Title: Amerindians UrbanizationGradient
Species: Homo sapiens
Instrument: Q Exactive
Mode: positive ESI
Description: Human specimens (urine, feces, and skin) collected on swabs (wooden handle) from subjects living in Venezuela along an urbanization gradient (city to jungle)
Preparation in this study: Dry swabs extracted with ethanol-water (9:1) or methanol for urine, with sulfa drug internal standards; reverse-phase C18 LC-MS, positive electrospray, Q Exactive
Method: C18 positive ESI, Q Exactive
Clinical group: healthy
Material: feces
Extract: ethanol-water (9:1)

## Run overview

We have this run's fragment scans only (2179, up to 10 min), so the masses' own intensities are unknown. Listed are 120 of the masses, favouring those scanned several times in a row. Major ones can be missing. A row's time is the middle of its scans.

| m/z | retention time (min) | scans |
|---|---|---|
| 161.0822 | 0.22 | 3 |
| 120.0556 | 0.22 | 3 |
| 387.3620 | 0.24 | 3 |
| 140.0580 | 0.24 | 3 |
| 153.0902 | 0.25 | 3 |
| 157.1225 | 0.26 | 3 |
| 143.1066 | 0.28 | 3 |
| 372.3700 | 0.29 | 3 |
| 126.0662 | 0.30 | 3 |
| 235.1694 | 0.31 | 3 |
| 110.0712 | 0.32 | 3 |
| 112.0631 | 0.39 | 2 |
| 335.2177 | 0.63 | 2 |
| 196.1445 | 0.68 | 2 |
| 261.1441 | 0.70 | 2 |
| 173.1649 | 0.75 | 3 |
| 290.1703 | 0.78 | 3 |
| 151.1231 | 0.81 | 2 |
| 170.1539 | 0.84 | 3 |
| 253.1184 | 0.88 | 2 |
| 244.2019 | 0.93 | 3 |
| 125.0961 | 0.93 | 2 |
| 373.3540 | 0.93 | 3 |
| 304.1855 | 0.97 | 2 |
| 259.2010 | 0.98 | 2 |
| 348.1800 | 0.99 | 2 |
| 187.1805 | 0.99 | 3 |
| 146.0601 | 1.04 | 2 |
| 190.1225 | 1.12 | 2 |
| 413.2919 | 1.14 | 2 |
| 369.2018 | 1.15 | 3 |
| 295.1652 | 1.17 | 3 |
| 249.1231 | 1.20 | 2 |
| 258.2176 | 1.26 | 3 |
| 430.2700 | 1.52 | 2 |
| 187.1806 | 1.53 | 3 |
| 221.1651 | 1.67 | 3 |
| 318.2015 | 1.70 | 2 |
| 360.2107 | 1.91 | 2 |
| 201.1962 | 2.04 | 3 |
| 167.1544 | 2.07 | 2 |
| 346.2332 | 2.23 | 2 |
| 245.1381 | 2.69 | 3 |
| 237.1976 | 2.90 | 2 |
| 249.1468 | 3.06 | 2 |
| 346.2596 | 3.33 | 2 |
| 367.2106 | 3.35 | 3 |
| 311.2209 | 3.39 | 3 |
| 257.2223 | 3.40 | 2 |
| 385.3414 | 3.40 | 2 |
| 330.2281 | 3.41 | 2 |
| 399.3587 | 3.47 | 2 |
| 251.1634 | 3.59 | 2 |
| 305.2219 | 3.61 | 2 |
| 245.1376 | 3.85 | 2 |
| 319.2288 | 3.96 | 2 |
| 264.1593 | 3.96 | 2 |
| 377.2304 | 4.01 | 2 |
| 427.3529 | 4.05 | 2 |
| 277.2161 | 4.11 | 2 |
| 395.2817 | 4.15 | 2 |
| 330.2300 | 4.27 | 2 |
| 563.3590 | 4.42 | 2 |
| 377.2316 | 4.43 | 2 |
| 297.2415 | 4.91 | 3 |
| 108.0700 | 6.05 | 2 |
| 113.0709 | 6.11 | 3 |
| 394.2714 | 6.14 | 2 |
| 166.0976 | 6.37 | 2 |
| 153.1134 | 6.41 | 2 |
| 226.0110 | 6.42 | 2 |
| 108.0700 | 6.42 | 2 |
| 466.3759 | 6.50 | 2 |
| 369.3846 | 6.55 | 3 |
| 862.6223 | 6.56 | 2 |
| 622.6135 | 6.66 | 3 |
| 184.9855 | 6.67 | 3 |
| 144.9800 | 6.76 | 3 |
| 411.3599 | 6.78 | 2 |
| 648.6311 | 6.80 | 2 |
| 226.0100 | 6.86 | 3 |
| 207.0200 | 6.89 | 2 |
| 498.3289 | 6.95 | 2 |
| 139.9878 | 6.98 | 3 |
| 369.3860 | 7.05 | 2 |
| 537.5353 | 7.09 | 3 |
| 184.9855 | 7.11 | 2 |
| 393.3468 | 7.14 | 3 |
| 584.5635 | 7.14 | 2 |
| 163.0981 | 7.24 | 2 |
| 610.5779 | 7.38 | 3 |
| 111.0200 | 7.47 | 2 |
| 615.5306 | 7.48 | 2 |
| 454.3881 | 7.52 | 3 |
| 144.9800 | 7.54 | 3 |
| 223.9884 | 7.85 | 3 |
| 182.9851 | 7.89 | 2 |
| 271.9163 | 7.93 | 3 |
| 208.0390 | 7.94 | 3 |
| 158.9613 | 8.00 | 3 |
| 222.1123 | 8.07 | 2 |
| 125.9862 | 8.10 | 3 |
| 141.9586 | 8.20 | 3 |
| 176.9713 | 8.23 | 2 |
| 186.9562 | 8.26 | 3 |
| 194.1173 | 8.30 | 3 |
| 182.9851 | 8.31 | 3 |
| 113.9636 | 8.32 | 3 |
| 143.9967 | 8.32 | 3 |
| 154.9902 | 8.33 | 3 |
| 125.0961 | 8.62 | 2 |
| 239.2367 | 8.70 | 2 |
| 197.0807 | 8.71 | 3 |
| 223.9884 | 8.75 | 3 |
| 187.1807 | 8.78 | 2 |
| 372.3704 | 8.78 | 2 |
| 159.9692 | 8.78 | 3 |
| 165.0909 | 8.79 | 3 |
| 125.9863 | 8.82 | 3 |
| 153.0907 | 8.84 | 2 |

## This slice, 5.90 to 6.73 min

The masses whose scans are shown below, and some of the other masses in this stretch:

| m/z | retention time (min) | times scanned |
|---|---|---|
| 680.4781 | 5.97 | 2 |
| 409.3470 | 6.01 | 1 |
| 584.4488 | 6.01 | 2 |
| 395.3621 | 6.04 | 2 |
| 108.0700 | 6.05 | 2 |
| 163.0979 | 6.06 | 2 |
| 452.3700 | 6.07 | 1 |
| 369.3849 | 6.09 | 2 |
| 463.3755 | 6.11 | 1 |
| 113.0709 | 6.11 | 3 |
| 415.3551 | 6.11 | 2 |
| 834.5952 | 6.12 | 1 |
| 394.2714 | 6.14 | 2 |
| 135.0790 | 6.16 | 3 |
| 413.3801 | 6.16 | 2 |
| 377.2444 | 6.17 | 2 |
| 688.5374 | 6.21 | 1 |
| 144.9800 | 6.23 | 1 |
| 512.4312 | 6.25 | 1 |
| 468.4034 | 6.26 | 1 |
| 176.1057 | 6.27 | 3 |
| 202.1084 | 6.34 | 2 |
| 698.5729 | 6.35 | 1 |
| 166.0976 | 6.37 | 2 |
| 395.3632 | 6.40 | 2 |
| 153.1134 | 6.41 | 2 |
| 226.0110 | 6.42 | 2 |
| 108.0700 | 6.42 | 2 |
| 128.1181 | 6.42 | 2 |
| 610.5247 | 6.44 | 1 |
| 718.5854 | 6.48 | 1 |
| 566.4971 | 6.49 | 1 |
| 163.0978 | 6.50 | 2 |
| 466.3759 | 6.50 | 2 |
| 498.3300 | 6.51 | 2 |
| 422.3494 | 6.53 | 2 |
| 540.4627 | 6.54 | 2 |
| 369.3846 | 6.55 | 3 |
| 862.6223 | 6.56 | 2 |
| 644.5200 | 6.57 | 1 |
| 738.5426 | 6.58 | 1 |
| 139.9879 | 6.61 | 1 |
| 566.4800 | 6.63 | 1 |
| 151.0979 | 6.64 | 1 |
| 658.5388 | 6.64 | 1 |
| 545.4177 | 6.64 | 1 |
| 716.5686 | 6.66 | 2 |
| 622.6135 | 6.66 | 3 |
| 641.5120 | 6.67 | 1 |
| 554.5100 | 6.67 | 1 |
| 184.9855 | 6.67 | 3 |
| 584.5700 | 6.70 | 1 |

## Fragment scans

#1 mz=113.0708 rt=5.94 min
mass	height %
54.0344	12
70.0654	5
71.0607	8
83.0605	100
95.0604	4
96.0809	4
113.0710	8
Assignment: Likely formula C5H8N2O ([M+H]+, ion C5H9N2O+). Estimated probability 0.76.
Peak assignments: m/z 54.0344 C3H4N+ (loss of C2H5NO) | m/z 70.0654 C4H8N+ (loss of HNCO) | m/z 71.0607 C3H7N2+ (loss of C2H2O) | m/z 83.0605 C4H7N2+ (loss of CH2O) | m/z 113.0710 C5H9N2O+ precursor

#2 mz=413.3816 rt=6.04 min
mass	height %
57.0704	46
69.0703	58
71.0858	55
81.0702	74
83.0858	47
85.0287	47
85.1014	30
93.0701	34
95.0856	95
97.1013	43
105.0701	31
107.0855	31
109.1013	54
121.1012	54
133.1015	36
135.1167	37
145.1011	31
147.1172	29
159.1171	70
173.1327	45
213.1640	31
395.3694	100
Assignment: Ranked ion formulas (unconfirmed): C26H53OS+, score 0.88. The first would be C26H52OS as [M+H]+. If C26H53OS+: assigned product ions: 395.3694 C26H51S+, 135.1167 C10H15+, 109.1013 C8H13+, 107.0855 C8H11+, 97.1013 C7H13+, 95.0856 C7H11+, 93.0701 C7H9+, 85.1014 C6H13+, 83.0858 C6H11+, 81.0702 C6H9+, 71.0858 C5H11+, 69.0703 C5H9+, 57.0704 C4H9+. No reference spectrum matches.

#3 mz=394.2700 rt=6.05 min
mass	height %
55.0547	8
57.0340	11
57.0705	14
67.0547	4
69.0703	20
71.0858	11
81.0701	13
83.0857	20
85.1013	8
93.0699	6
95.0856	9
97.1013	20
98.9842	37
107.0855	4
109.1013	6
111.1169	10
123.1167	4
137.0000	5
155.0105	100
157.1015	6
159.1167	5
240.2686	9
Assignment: Fragments with one fitting formula: 159.1167 C12H15+, 157.1015 C12H13+, 111.1169 C8H15+, 109.1013 C8H13+, 97.1013 C7H13+, 95.0856 C7H11+, 93.0699 C7H9+, 85.1013 C6H13+, 83.0857 C6H11+, 81.0701 C6H9+, 71.0858 C5H11+, 69.0703 C5H9+, 57.0705 C4H9+, 57.0340 C3H5O+, 55.0547 C4H7+. Ranked ion formulas (unconfirmed): C19H41NO5P+, score 0.24. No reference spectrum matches.

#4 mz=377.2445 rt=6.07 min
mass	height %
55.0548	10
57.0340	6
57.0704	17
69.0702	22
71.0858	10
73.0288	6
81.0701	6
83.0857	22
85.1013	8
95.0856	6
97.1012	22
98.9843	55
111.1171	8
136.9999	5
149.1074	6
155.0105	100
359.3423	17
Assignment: Ion formula probably C24H34NaO2+. Another ion of the same compound would help confirm this. Estimated probability 0.81.
Peak assignments: m/z 55.0548 C4H7+ | m/z 57.0340 C3H5O+ | m/z 57.0704 C4H9+ | m/z 69.0702 C5H9+ | m/z 71.0858 C5H11+ | m/z 73.0288 C3H5O2+ | m/z 81.0701 C6H9+ | m/z 83.0857 C6H11+ | m/z 85.1013 C6H13+ | m/z 95.0856 C7H11+ | m/z 97.1012 C7H13+ | m/z 111.1171 C8H15+

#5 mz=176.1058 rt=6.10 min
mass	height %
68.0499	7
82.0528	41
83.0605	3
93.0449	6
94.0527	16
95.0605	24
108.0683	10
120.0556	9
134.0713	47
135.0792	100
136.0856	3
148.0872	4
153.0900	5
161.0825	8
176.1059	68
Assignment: Fragments with one fitting formula: 134.0713 C7H8N3+, 120.0556 C6H6N3+, 68.0499 C4H6N+. No confident formula. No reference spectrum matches.

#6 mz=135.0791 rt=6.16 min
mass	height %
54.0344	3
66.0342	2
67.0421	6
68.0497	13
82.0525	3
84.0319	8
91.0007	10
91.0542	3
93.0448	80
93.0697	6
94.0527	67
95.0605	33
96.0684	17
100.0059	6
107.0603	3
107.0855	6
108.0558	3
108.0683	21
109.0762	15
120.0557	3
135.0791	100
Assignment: Precursor loses HCN to 108.0683. Fragments with one fitting formula: 107.0855 C8H11+, 95.0605 C5H7N2+, 93.0697 C7H9+, 93.0448 C5H5N2+, 68.0497 C4H6N+. No confident formula. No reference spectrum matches.

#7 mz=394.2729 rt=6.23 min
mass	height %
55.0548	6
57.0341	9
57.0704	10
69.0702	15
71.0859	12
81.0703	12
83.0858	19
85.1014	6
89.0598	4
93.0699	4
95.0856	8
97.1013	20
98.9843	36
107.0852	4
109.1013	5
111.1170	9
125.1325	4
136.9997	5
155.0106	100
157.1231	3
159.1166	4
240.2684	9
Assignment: Ion formula probably C21H41NNaO2S+. Another ion of the same compound would help confirm this. Estimated probability 0.65.
Peak assignments: m/z 55.0548 C4H7+ | m/z 57.0341 C3H5O+ | m/z 57.0704 C4H9+ | m/z 69.0702 C5H9+ | m/z 71.0859 C5H11+ | m/z 81.0703 C6H9+ | m/z 83.0858 C6H11+ | m/z 85.1014 C6H13+ | m/z 93.0699 C7H9+ | m/z 95.0856 C7H11+ | m/z 97.1013 C7H13+ | m/z 109.1013 C8H13+ | m/z 111.1170 C8H15+ | m/z 240.2684 C16H34N+ (loss of C5H7NaO2S)

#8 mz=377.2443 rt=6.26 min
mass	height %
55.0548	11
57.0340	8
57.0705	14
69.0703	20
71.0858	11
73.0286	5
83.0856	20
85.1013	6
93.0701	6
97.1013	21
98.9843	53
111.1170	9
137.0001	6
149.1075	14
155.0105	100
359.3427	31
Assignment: Fragments with one fitting formula: 149.1075 C9H13N2+, 111.1170 C8H15+, 97.1013 C7H13+, 93.0701 C7H9+, 85.1013 C6H13+, 83.0856 C6H11+, 71.0858 C5H11+, 69.0703 C5H9+, 57.0705 C4H9+, 57.0340 C3H5O+, 55.0548 C4H7+. No confident formula. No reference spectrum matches.

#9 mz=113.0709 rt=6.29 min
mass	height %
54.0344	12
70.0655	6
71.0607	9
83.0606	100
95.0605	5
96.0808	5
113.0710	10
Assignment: Likely formula C5H8N2O ([M+H]+, ion C5H9N2O+). Estimated probability 0.77.
Peak assignments: m/z 54.0344 C3H4N+ (loss of C2H5NO) | m/z 70.0655 C4H8N+ (loss of HNCO) | m/z 71.0607 C3H7N2+ (loss of C2H2O) | m/z 83.0606 C4H7N2+ (loss of CH2O) | m/z 95.0605 C5H7N2+ (loss of H2O) | m/z 113.0710 C5H9N2O+ precursor

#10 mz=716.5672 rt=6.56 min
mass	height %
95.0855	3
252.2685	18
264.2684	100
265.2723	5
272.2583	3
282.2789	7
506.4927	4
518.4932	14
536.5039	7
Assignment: Likely the lipid HexCer 34:1;O3 (C40H77NO9, [M+H]+). Estimated probability 0.73.
Peak assignments: m/z 252.2685 C17H34N+ | m/z 264.2684 C18H34N+ | m/z 282.2789 C18H36NO+ | m/z 518.4932 C34H64NO2+ (loss of C6H14O7) | m/z 536.5039 C34H66NO3+ (loss of C6H12O6)

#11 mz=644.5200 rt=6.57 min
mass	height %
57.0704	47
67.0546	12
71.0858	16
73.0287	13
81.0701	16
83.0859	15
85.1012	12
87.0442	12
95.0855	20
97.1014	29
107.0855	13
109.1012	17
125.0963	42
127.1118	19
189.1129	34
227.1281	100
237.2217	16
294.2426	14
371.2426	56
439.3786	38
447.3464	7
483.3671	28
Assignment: Likely formula C35H66N2O7 ([M+NH4]+, ion C35H70N3O7+). Estimated probability 0.82. Likely class: Carboxylic acids and derivatives. A better scan would help confirm this.
Peak assignments: m/z 57.0704 C4H9+ | m/z 67.0546 C5H7+ | m/z 71.0858 C5H11+ | m/z 73.0287 C3H5O2+ | m/z 81.0701 C6H9+ | m/z 83.0859 C6H11+ | m/z 85.1012 C6H13+ | m/z 87.0442 C4H7O2+ | m/z 95.0855 C7H11+ | m/z 97.1014 C7H13+ | m/z 107.0855 C8H11+ | m/z 109.1012 C8H13+ | m/z 125.0963 C8H13O+ | m/z 127.1118 C8H15O+ | m/z 189.1129 C9H17O4+ | m/z 227.1281 C12H19O4+ | m/z 237.2217 C16H29O+ | m/z 294.2426 C18H32NO2+ | m/z 371.2426 C20H35O6+ | m/z 439.3786 C27H51O4+ | m/z 483.3671 C28H51O6+ (loss of C7H19N3O)

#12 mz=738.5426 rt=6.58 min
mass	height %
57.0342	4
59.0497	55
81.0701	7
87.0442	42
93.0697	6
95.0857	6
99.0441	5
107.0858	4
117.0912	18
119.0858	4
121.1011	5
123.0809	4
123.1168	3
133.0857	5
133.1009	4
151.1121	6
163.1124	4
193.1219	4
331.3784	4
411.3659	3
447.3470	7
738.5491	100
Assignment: Ion formula probably C42H77NO7P+. Estimated probability 0.58. Likely class: Glycerophospholipids.
Peak assignments: m/z 57.0342 C3H5O+ | m/z 59.0497 C3H7O+ | m/z 81.0701 C6H9+ | m/z 87.0442 C4H7O2+ | m/z 93.0697 C7H9+ | m/z 95.0857 C7H11+ | m/z 99.0441 C5H7O2+ | m/z 107.0858 C8H11+ | m/z 117.0912 C6H13O2+ | m/z 119.0858 C9H11+ | m/z 123.0809 C8H11O+ | m/z 123.1168 C9H15+ | m/z 133.1009 C10H13+ | m/z 151.1121 C10H15O+ | m/z 163.1124 C11H15O+ | m/z 193.1219 C12H17O2+ | m/z 447.3470 C28H47O4+ | m/z 738.5491 C42H77NO7P+ precursor

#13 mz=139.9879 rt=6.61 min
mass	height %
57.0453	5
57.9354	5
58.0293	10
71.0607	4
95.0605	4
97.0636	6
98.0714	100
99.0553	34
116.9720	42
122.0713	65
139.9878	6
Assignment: Reads as inorganic or metal-containing ion. A better scan would help confirm this. Estimated probability 0.78.

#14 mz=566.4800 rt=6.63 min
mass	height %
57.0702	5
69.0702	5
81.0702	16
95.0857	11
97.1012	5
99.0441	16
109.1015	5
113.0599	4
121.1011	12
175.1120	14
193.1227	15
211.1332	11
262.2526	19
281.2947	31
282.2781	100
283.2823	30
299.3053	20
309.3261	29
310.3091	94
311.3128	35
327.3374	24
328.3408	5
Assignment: Fragments with one fitting formula: 97.1012 C7H13+, 95.0857 C7H11+, 81.0702 C6H9+. No confident formula. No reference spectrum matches.

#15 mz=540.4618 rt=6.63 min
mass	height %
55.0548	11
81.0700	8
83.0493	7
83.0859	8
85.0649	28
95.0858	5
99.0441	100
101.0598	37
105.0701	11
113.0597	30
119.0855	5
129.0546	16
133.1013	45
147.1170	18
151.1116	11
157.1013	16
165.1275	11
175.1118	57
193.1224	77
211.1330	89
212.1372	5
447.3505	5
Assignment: Ion formula probably C32H62NO5+. Estimated probability 0.58.
Peak assignments: m/z 55.0548 C4H7+ | m/z 81.0700 C6H9+ | m/z 83.0493 C5H7O+ | m/z 83.0859 C6H11+ | m/z 85.0649 C5H9O+ | m/z 95.0858 C7H11+ | m/z 99.0441 C5H7O2+ | m/z 101.0598 C5H9O2+ | m/z 105.0701 C8H9+ | m/z 113.0597 C6H9O2+ | m/z 119.0855 C9H11+ | m/z 129.0546 C6H9O3+ | m/z 133.1013 C10H13+ | m/z 147.1170 C11H15+ | m/z 151.1116 C10H15O+ | m/z 157.1013 C12H13+ | m/z 165.1275 C11H17O+ | m/z 175.1118 C12H15O+ | m/z 193.1224 C12H17O2+ | m/z 211.1330 C12H19O3+

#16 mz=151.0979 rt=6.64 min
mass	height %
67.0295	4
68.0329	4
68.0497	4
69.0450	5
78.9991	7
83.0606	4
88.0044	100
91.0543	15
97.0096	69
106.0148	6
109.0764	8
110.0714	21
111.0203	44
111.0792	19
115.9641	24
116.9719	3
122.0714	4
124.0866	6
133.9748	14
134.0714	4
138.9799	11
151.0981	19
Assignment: Ion formula C7H11N4+; adduct and structure open. A better scan would help confirm this. Some main peaks are unassigned, so the spectrum may be mixed.

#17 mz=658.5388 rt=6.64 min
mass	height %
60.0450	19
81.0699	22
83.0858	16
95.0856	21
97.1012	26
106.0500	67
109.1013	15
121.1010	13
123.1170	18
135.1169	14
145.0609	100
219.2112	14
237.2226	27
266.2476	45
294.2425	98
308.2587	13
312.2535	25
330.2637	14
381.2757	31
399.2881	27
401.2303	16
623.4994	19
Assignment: [M+NH4]+ of C36H68N2O7; a weak lead is CCCCCCCCCCCCCCCCCCC(=O)OC(CCCCC)CCCCCC(=O)NCC(=O)NC(CO)C(=O)O or something close to it. Estimated probability 0.52. Likely class: Carboxylic acids and derivatives.
Peak assignments: m/z 60.0450 C2H6NO+ | m/z 81.0699 C6H9+ | m/z 83.0858 C6H11+ | m/z 95.0856 C7H11+ | m/z 97.1012 C7H13+ | m/z 106.0500 C3H8NO3+ | m/z 109.1013 C8H13+ | m/z 123.1170 C9H15+ | m/z 135.1169 C10H15+ | m/z 145.0609 C5H9N2O3+ | m/z 219.2112 C16H27+ | m/z 237.2226 C16H29O+ | m/z 266.2476 C17H32NO+ | m/z 294.2425 C18H32NO2+ | m/z 308.2587 C19H34NO2+ | m/z 312.2535 C18H34NO3+ | m/z 330.2637 C18H36NO4+ | m/z 399.2881 C21H39N2O5+ | m/z 623.4994 C36H67N2O6+ (loss of H2O + NH3)

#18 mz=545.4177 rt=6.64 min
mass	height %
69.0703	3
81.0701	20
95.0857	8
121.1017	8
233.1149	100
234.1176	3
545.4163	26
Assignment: Fragments with one fitting formula: 95.0857 C7H11+, 81.0701 C6H9+. No confident formula. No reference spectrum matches.

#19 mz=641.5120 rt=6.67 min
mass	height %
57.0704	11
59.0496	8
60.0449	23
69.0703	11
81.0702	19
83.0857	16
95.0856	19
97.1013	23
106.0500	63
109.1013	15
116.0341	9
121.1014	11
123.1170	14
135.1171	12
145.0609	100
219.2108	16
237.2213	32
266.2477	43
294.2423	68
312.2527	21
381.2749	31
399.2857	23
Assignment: Appears at about the same time as scan 17, and together they fit one molecule, C36H68N2O7, as [M+NH4]+ there and [M+H]+ here. Without that clue: [M+H]+ of C36H68N2O7; a weak lead is Topostin D (D640), CCCCCCCCCCCCCC(CC(=O)NCC(=O)NC(CO)C(=O)O)OC(=O)CCCCCCCCCCCC(C)C or something close to it. Estimated probability 0.52. Likely class: Carboxylic acids and derivatives.
Peak assignments: m/z 57.0704 C4H9+ | m/z 59.0496 C3H7O+ | m/z 60.0449 C2H6NO+ | m/z 69.0703 C5H9+ | m/z 81.0702 C6H9+ | m/z 83.0857 C6H11+ | m/z 95.0856 C7H11+ | m/z 97.1013 C7H13+ | m/z 106.0500 C3H8NO3+ | m/z 109.1013 C8H13+ | m/z 116.0341 C4H6NO3+ | m/z 123.1170 C9H15+ | m/z 135.1171 C10H15+ | m/z 145.0609 C5H9N2O3+ | m/z 219.2108 C16H27+ | m/z 237.2213 C16H29O+ | m/z 266.2477 C17H32NO+ | m/z 294.2423 C18H32NO2+ | m/z 312.2527 C18H34NO3+ | m/z 381.2749 C21H37N2O4+ | m/z 399.2857 C21H39N2O5+

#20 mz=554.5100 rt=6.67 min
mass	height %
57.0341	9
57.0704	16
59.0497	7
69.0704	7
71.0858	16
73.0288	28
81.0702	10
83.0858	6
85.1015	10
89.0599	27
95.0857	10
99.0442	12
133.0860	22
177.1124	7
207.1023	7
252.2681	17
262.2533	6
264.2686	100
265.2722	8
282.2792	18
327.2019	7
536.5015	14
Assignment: Precursor loses H2O to 536.5015. Fragments with one fitting formula: 95.0857 C7H11+, 89.0599 C4H9O2+, 85.1015 C6H13+, 83.0858 C6H11+, 81.0702 C6H9+, 73.0288 C3H5O2+, 71.0858 C5H11+, 69.0704 C5H9+, 59.0497 C3H7O+, 57.0704 C4H9+, 57.0341 C3H5O+. Often a marker: 89.0599 (polyethylene glycol unit); isomers are possible. No confident formula. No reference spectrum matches.

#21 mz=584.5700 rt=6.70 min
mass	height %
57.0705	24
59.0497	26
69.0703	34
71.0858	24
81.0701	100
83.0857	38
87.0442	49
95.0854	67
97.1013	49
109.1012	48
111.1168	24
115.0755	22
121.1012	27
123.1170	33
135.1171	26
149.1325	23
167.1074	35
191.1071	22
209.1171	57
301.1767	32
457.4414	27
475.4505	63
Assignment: Fragments with one fitting formula: 149.1325 C11H17+, 135.1171 C10H15+, 123.1170 C9H15+, 111.1168 C8H15+, 109.1012 C8H13+, 97.1013 C7H13+, 95.0854 C7H11+, 87.0442 C4H7O2+, 83.0857 C6H11+, 81.0701 C6H9+, 71.0858 C5H11+, 69.0703 C5H9+, 59.0497 C3H7O+, 57.0705 C4H9+. No confident formula. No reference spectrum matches.

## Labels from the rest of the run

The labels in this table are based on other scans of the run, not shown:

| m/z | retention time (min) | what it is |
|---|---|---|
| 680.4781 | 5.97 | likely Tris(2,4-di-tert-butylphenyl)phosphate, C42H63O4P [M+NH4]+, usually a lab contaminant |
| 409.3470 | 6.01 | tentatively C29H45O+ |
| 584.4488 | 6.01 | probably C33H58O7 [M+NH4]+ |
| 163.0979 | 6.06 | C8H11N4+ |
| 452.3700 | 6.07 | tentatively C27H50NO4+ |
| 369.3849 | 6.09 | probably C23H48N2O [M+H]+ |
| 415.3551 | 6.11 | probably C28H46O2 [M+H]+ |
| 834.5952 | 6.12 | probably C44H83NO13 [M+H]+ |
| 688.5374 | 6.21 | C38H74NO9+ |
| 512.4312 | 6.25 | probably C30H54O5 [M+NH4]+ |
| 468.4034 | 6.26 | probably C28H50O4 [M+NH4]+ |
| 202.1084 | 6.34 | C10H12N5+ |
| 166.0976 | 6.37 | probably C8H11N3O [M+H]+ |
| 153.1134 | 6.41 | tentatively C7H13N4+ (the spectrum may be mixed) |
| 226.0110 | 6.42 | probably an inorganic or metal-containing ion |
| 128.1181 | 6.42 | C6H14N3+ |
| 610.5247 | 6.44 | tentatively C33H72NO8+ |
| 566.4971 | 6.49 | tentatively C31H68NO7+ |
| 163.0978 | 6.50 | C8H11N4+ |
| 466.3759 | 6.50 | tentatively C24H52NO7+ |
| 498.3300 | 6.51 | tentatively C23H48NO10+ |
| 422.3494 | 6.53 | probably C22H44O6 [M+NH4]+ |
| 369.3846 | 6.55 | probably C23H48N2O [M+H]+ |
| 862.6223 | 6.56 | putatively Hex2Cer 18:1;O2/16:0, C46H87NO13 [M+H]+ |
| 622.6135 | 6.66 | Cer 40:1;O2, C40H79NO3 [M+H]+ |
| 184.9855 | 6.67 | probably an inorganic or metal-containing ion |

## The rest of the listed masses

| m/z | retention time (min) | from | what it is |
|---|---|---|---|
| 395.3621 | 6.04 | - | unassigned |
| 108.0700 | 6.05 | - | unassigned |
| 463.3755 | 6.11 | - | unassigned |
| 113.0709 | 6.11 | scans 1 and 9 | probably C5H8N2O [M+H]+ |
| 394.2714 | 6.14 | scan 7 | tentatively C21H41NNaO2S+ |
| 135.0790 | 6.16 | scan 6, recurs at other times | unassigned (perhaps background, or a peak's tail) |
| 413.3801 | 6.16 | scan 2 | unassigned |
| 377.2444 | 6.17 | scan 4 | tentatively C24H34NaO2+ |
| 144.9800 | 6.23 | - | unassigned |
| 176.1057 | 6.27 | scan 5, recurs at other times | unassigned (perhaps background, or a peak's tail) |
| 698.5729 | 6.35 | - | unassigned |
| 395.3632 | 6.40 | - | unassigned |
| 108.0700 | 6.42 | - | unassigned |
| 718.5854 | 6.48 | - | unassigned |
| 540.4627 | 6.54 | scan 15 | tentatively C32H62NO5+ |
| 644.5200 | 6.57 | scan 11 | probably C35H66N2O7 [M+NH4]+ |
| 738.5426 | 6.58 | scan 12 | tentatively C42H77NO7P+ |
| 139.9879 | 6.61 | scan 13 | probably an inorganic or metal-containing ion |
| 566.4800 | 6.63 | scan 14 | unassigned |
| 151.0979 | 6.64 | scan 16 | probably C7H11N4+ (the spectrum may be mixed) |
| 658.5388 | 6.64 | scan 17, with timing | tentatively CCCCCCCCCCCCCCCCCCC(=O)OC(CCCCC)CCCCCC(=O)NCC(=O)NC(CO)C(=O)O or an isomer, C36H68N2O7 [M+NH4]+, though it may just be [M+NH4]+ of the molecule that gives 641.5120 (tentatively Topostin D (D640) or an isomer) |
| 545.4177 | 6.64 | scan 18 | unassigned |
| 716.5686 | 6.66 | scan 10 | likely HexCer 34:1;O3, C40H77NO9 [M+H]+ |
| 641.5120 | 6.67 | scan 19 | tentatively Topostin D (D640) or an isomer, C36H68N2O7 [M+H]+ |
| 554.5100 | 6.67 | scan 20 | unassigned |
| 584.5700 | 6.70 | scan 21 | unassigned |